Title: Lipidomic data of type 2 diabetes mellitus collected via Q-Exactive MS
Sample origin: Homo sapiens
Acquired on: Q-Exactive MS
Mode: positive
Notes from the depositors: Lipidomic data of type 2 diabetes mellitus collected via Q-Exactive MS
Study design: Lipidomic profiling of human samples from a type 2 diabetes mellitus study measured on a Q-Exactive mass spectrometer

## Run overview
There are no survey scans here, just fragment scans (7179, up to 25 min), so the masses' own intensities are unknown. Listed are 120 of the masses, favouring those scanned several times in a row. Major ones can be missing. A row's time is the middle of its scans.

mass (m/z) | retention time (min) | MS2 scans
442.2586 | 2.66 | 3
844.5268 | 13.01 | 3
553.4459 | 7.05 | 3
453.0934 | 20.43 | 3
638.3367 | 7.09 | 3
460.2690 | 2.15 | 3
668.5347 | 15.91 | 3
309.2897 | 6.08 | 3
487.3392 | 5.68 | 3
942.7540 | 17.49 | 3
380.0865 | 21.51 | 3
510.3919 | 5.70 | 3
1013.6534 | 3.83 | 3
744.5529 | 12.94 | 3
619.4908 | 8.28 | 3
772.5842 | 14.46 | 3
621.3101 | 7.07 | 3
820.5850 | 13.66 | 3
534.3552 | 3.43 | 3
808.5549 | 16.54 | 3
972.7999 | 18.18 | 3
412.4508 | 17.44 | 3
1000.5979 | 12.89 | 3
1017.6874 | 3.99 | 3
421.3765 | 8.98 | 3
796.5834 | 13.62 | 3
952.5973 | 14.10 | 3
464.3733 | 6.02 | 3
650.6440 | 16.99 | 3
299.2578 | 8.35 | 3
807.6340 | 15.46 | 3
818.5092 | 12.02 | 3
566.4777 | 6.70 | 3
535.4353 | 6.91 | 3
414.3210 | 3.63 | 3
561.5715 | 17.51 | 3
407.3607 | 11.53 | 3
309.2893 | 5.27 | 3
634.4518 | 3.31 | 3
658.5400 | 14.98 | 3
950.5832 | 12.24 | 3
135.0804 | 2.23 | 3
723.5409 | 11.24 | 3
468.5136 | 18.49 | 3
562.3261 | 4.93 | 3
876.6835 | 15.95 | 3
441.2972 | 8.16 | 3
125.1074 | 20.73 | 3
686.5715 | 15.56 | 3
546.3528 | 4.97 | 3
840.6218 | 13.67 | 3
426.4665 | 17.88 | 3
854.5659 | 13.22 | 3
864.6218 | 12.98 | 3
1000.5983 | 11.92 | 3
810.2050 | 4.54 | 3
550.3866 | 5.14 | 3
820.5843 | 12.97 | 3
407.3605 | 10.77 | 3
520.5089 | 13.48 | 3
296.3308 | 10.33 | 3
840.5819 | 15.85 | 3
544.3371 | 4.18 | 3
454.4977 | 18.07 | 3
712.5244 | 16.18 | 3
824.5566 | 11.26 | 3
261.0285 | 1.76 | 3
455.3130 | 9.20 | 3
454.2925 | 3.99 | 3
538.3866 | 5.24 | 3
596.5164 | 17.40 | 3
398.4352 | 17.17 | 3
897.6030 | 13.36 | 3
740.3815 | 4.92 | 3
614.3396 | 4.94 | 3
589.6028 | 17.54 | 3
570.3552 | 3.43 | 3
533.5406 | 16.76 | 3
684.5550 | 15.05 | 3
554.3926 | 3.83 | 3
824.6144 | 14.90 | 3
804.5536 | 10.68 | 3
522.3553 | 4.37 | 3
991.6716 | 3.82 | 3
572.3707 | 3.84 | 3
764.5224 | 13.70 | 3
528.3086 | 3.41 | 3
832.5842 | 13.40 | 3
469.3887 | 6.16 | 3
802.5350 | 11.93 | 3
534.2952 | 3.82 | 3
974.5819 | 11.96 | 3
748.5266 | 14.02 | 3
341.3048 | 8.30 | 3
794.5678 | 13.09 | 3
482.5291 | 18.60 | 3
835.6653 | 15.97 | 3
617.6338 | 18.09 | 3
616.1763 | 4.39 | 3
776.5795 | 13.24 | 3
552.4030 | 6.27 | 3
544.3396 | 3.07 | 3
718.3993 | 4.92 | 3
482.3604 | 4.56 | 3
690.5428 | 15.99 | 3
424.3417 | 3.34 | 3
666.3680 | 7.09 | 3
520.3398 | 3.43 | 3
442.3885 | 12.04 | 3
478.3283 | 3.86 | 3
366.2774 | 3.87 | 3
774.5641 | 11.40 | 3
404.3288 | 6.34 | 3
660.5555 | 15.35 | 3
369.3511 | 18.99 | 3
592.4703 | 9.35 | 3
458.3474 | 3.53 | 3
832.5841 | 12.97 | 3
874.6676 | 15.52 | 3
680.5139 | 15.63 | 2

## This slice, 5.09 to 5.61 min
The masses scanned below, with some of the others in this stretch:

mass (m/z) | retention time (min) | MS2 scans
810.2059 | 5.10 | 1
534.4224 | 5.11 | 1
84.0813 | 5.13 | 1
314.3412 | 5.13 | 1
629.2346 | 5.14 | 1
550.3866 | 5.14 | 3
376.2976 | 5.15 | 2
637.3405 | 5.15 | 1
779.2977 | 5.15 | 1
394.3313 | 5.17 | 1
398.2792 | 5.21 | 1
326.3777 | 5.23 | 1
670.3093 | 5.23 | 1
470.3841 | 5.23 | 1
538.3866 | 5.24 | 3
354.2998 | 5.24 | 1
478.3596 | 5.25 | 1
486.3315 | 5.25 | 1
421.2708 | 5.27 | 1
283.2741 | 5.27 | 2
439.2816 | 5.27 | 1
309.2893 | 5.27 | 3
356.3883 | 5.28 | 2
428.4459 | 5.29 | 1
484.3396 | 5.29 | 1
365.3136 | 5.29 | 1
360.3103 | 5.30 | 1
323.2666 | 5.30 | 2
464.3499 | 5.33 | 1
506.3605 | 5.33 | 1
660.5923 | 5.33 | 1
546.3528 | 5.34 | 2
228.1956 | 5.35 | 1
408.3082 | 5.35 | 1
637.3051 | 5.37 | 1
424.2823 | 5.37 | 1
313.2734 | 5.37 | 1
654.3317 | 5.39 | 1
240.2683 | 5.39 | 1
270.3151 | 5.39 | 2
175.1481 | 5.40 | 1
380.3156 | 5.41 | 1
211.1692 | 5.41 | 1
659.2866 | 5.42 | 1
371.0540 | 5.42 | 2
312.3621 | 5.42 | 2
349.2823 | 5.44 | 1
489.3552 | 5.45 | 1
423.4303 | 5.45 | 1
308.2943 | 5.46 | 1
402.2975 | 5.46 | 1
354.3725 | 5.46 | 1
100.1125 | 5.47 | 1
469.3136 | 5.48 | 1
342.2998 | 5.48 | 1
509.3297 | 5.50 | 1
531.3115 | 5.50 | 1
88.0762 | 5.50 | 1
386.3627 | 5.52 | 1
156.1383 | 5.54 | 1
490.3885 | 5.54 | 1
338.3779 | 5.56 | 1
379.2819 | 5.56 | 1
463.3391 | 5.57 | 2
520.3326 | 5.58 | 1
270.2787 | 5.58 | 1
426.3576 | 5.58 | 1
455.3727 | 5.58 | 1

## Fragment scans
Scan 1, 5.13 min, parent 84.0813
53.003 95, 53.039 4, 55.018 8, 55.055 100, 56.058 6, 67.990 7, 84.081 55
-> Ion formula probably C5H10N+. Estimated probability 0.85.
Peaks:
- 84.081 = C5H10N+ (precursor)
- 55.055 = C4H7+ loss of CH3N
- 53.039 = C4H5+ loss of CH5N

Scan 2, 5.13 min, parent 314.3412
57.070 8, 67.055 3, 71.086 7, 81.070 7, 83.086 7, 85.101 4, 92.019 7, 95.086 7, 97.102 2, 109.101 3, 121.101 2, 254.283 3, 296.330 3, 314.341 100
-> Ion formula probably C20H44NO+. Estimated probability 0.89.
Peaks:
- 314.341 = C20H44NO+ (precursor)
- 109.101 = C8H13+
- 97.102 = C7H13+
- 95.086 = C7H11+
- 85.101 = C6H13+
- 83.086 = C6H11+
- 81.070 = C6H9+
- 71.086 = C5H11+
- 67.055 = C5H7+
- 57.070 = C4H9+

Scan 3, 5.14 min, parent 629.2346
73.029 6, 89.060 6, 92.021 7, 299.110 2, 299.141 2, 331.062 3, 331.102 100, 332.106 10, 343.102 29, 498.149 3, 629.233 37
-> Small ions: 89.060 C4H9O2+, 73.029 C3H5O2+.

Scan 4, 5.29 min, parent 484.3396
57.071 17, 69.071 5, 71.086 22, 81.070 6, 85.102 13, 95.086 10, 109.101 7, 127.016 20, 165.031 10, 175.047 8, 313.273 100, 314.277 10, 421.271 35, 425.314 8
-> Ion formula probably C23H51NO7P+.

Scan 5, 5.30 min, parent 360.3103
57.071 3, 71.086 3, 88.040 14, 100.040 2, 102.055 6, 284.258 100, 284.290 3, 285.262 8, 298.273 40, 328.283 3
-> Likely formula C20H41NO4 ([M+H]+, ion C20H42NO4+).

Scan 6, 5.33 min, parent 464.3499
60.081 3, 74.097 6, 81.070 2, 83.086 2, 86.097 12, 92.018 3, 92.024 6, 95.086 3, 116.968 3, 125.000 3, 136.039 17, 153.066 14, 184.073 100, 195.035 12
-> Ion formula probably C24H51NO5P+. This ion alone may not settle the call. Estimated probability 0.80.
Peaks:
- 184.073 = C5H15NO4P+
- 136.039 = C7H6NO2+
- 86.097 = C5H12N+
- 74.097 = C4H12N+

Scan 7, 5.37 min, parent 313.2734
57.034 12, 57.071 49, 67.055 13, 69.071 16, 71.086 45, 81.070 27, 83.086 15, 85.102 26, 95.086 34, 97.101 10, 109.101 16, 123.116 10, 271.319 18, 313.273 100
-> Likely the lipid MG 16:0 (C19H38O4, [M+H-H2O]+). Estimated probability 0.83.
Peaks:
- 313.273 = C19H37O3+ (precursor)
- 123.116 = C9H15+
- 109.101 = C8H13+
- 97.101 = C7H13+
- 95.086 = C7H11+
- 85.102 = C6H13+
- 83.086 = C6H11+
- 81.070 = C6H9+
- 71.086 = C5H11+
- 69.071 = C5H9+
- 67.055 = C5H7+
- 57.071 = C4H9+
- 57.034 = C3H5O+

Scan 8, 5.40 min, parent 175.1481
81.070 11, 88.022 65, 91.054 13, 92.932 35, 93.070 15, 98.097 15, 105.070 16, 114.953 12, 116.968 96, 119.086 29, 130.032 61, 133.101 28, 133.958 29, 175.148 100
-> Ion formula probably C13H19+. May be an in-source fragment. Some main peaks are unassigned, so the spectrum may be mixed.

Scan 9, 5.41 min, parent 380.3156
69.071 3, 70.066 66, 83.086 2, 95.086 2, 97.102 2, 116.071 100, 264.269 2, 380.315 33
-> A weak lead: FA 18:2 amide of valine, C23H41NO3, [M+H]+. Estimated probability 0.59.
Peaks:
- 380.315 = C23H42NO3+ (precursor)
- 116.071 = C5H10NO2+
- 70.066 = C4H8N+

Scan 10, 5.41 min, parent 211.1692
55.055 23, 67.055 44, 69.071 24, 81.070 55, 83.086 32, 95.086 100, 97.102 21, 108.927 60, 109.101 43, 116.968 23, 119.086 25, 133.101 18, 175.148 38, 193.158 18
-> Likely the lipid FA 13:1;O (C13H24O3, [M+H-H2O]+). Estimated probability 0.72.
Peaks:
- 193.158 = C13H21O+ loss of H2O
- 175.148 = C13H19+ loss of 2 H2O
- 133.101 = C10H13+
- 109.101 = C8H13+
- 97.102 = C7H13+
- 95.086 = C7H11+
- 83.086 = C6H11+
- 81.070 = C6H9+
- 69.071 = C5H9+
- 67.055 = C5H7+
- 55.055 = C4H7+

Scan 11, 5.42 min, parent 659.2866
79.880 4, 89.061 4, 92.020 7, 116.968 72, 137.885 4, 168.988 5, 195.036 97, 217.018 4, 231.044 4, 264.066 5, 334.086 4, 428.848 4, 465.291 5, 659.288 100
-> Tentatively CC(C)(C)c1ccc(OP2(=O)OCC3(CO2)COP(=O)(Oc2ccc(C(C)(C)C)cc2C(C)(C)C)OC3)c(C(C)(C)C)c1 (C33H50O8P2, [M+Na]+). This ion alone may not settle the call. Estimated probability 0.56.

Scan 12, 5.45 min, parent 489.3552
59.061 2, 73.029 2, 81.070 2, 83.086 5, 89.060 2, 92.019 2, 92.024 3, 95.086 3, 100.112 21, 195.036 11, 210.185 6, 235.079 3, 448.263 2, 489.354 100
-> The ion is C28H50NaO5+. This ion alone may not settle the call.

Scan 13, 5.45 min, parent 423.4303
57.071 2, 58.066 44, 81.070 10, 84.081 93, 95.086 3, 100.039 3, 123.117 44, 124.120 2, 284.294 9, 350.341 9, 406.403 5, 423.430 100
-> Likely N-(2,2,6,6-tetramethylpiperidin-4-yl)octadecanamide, CCCCCCCCCCCCCCCCCC(=O)NC1CC(C)(C)NC(C)(C)C1 or a close isomer (C27H54N2O, [M+H]+). Estimated probability 0.78. Class: Fatty Acyls.
Peaks:
- 423.430 = C27H55N2O+ (precursor)
- 123.117 = C9H15+
- 84.081 = C5H10N+
- 81.070 = C6H9+
- 58.066 = C3H8N+

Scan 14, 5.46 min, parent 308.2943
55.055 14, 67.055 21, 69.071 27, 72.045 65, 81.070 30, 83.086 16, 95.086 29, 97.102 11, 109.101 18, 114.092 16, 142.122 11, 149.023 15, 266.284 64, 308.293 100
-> Precursor loses C2H2O to 266.284. Small ions: 114.092 C6H12NO+, 109.101 C8H13+, 97.102 C7H13+, 95.086 C7H11+, 83.086 C6H11+, 81.070 C6H9+, 72.045 C3H6NO+, 69.071 C5H9+.

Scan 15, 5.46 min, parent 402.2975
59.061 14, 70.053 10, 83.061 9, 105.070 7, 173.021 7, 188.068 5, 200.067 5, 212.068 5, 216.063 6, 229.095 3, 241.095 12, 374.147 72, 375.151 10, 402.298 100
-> Elutes with scan 9, and the two masses fit one molecule, C23H41NO3, as [M+H]+ there and [M+Na]+ here. The ion is then C23H41NNaO3+.

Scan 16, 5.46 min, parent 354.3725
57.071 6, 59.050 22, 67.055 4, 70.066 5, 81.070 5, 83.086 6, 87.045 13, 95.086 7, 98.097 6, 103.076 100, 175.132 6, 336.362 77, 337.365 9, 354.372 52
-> Ion formula probably C23H48NO+.

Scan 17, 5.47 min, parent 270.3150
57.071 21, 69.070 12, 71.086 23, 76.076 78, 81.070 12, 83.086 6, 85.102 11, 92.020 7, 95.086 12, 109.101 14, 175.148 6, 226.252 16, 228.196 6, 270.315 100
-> The ion is C18H40N+.

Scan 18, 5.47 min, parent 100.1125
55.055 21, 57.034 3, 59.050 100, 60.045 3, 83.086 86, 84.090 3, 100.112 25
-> The ion is C6H14N+. Estimated probability 0.97.
Peaks:
- 100.112 = C6H14N+ (precursor)
- 83.086 = C6H11+ loss of NH3
- 55.055 = C4H7+ loss of C2H7N

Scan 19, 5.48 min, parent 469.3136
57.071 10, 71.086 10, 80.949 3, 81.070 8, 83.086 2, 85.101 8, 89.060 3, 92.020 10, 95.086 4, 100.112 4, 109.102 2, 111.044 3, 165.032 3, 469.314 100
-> Small ions: 111.044 C6H7O2+, 109.102 C8H13+, 100.112 C6H14N+, 95.086 C7H11+, 89.060 C4H9O2+, 85.101 C6H13+, 83.086 C6H11+, 81.070 C6H9+, 71.086 C5H11+, 57.071 C4H9+. Often a marker: 89.060 (polyethylene glycol unit); isomers are possible.

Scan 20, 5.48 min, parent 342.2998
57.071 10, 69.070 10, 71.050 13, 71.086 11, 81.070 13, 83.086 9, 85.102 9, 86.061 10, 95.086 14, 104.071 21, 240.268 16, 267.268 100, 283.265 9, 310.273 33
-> The ion is C20H40NO3+.

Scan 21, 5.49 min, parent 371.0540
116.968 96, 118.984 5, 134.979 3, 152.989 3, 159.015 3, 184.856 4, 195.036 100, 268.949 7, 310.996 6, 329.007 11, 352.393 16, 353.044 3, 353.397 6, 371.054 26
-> Reads as metal adduct ion. Estimated probability 0.78.

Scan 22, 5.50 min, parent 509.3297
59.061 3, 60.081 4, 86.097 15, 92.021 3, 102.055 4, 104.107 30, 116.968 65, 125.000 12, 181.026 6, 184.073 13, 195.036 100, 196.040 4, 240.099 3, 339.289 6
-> Small ions: 104.107 C5H14NO+, 86.097 C5H12N+. Often a marker: 104.107 (choline); isomers are possible.

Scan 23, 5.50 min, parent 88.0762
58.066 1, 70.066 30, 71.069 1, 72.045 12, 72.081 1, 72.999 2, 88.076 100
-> Likely formula C4H9NO ([M+H]+, ion C4H10NO+). Estimated probability 0.83.
Peaks:
- 88.076 = C4H10NO+ (precursor)
- 72.045 = C3H6NO+ loss of CH4
- 70.066 = C4H8N+ loss of H2O

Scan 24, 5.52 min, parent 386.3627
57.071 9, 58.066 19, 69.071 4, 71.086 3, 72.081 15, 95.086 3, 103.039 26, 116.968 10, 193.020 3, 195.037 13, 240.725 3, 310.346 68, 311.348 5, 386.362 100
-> Likely formula C23H47NO3 ([M+H]+, ion C23H48NO3+).

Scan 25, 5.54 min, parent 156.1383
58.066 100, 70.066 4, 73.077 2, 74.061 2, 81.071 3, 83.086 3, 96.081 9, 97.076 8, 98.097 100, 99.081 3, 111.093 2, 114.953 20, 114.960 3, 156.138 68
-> Tentatively Triacetonamine, CC1(C)CC(=O)CC(C)(C)N1 (C9H17NO, [M+H]+). Estimated probability 0.66.
Possible structures for C9H17NO [M+H]+ (probability):
- Triacetonamine, CC1(C)CC(=O)CC(C)(C)N1 66%
- not listed 34%
Peaks:
- 156.138 = C9H18NO+ (precursor)
- 98.097 = C6H12N+ loss of C3H6O
- 96.081 = C6H10N+ loss of C3H8O
- 70.066 = C4H8N+ loss of C5H10O
- 58.066 = C3H8N+ loss of C6H10O

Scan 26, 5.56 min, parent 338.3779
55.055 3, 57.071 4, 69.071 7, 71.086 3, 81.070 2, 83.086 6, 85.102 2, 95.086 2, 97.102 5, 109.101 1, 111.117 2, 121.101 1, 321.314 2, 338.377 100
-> Likely formula C23H47N ([M+H]+, ion C23H48N+). Estimated probability 0.83.
Peaks:
- 338.377 = C23H48N+ (precursor)
- 111.117 = C8H15+
- 109.101 = C8H13+
- 97.102 = C7H13+
- 95.086 = C7H11+
- 85.102 = C6H13+
- 83.086 = C6H11+
- 81.070 = C6H9+
- 71.086 = C5H11+
- 69.071 = C5H9+
- 57.071 = C4H9+
- 55.055 = C4H7+

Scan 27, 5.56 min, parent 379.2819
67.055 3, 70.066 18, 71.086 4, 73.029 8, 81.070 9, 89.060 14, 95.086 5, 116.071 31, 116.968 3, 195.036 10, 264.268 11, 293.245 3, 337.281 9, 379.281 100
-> Small ions: 116.071 C5H10NO2+, 95.086 C7H11+, 89.060 C4H9O2+, 81.070 C6H9+, 73.029 C3H5O2+, 71.086 C5H11+, 70.066 C4H8N+, 67.055 C5H7+. Often a marker: 89.060 (polyethylene glycol unit), 70.066 (proline immonium); isomers are possible.

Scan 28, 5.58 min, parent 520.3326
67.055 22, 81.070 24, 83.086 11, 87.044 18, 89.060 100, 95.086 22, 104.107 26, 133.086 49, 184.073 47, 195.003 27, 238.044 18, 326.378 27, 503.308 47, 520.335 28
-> Precursor loses NH3 to 503.308. Small ions: 133.086 C6H13O3+, 104.107 C5H14NO+, 95.086 C7H11+, 89.060 C4H9O2+, 87.044 C4H7O2+, 83.086 C6H11+, 81.070 C6H9+, 67.055 C5H7+. Often a marker: 133.086 (polyethylene glycol unit), 104.107 (choline), 89.060 (polyethylene glycol unit); isomers are possible.

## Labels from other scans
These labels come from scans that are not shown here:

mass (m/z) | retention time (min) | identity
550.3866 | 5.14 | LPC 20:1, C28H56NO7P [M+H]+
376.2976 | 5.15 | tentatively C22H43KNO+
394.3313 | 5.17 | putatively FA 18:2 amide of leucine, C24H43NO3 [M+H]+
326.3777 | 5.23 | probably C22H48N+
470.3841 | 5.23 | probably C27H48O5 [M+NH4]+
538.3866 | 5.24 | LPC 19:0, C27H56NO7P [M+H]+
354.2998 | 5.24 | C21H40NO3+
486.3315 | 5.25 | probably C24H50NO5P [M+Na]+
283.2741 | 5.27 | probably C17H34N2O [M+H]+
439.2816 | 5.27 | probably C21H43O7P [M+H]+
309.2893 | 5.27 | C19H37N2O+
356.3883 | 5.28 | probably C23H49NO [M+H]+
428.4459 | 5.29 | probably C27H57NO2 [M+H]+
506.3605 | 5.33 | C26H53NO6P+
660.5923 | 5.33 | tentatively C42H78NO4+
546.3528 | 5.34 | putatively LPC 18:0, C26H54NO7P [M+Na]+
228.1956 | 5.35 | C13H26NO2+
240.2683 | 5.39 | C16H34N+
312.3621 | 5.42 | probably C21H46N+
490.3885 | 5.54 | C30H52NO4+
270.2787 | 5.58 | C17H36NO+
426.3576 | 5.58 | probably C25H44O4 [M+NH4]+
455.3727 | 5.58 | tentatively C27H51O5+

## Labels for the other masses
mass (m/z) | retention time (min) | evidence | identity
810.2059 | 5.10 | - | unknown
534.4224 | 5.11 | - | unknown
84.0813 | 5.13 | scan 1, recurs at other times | tentatively C5H10N+ (perhaps background, or a peak's tail)
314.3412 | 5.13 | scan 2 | tentatively C20H44NO+
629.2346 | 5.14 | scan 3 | unknown
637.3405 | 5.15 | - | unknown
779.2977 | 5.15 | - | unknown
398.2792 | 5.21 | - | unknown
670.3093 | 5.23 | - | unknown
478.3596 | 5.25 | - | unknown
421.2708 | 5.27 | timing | probably [M+H-H2O]+ of the molecule that gives 439.2816 (C21H43O7P)
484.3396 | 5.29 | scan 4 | tentatively C23H51NO7P+
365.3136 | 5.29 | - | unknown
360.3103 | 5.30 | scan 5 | probably C20H41NO4 [M+H]+
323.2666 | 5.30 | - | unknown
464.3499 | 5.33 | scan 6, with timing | probably [M+H]+ of the molecule that gives 486.3315 (C24H50NO5P)
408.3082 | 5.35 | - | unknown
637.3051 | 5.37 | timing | probably [M+H]+ of the molecule that gives 659.2866 (C33H50O8P2), usually a lab contaminant
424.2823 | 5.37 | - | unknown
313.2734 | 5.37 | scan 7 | likely MG 16:0, C19H38O4 [M+H-H2O]+
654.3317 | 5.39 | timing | probably [M+NH4]+ of the molecule that gives 659.2866 (C33H50O8P2), usually a lab contaminant
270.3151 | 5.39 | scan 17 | probably C18H40N+
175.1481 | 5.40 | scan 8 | tentatively C13H19+ (the spectrum may be mixed)
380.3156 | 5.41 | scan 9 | tentatively FA 18:2 amide of valine, C23H41NO3 [M+H]+
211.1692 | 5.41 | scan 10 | likely FA 13:1;O, C13H24O3 [M+H-H2O]+
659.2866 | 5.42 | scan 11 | tentatively CC(C)(C)c1ccc(OP2(=O)OCC3(CO2)COP(=O)(Oc2ccc(C(C)(C)C)cc2C(C)(C)C)OC3)c(C(C)(C)C)c1, C33H50O8P2 [M+Na]+, usually a lab contaminant
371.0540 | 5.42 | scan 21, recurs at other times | probably a metal adduct ion (perhaps background, or a peak's tail)
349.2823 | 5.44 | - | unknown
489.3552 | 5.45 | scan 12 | probably C28H50NaO5+
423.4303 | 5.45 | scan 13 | likely N-(2,2,6,6-tetramethylpiperidin-4-yl)octadecanamide or an isomer, C27H54N2O [M+H]+, usually a lab contaminant
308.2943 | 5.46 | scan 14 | unknown
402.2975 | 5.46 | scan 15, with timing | probably [M+Na]+ of the molecule that gives 380.3156 (tentatively FA 18:2 amide of valine)
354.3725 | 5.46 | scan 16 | tentatively C23H48NO+
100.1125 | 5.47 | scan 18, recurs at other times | C6H14N+ (perhaps background, or a peak's tail)
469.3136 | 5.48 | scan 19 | unknown
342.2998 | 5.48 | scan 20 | probably C20H40NO3+
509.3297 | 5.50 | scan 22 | unknown
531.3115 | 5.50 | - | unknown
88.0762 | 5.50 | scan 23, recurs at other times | probably C4H9NO [M+H]+ (perhaps background, or a peak's tail)
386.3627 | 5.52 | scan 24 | probably C23H47NO3 [M+H]+
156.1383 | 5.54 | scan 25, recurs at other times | tentatively Triacetonamine, C9H17NO [M+H]+, usually a lab contaminant (perhaps background, or a peak's tail)
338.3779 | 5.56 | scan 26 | probably C23H47N [M+H]+
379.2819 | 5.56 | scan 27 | unknown
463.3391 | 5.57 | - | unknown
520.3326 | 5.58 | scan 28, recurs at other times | unknown (perhaps background, or a peak's tail)

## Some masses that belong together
- At 5.25 min, 2 masses probably come from one molecule, C24H50NO5P: 486.3315 [M+Na]+ and 464.3499 [M+H]+.
- At 5.27 min, 2 masses probably come from one molecule, C21H43O7P: 439.2816 [M+H]+ and 421.2708 [M+H-H2O]+.
- At 5.41 min, 2 masses probably come from one molecule, tentatively FA 18:2 amide of valine (C23H41NO3): 380.3156 [M+H]+ and 402.2975 [M+Na]+.
- At 5.42 min, 3 masses probably come from one molecule, tentatively CC(C)(C)c1ccc(OP2(=O)OCC3(CO2)COP(=O)(Oc2ccc(C(C)(C)C)cc2C(C)(C)C)OC3)c(C(C)(C)C)c1 (C33H50O8P2), usually a lab contaminant: 659.2866 [M+Na]+, 637.3051 [M+H]+ and 654.3317 [M+NH4]+.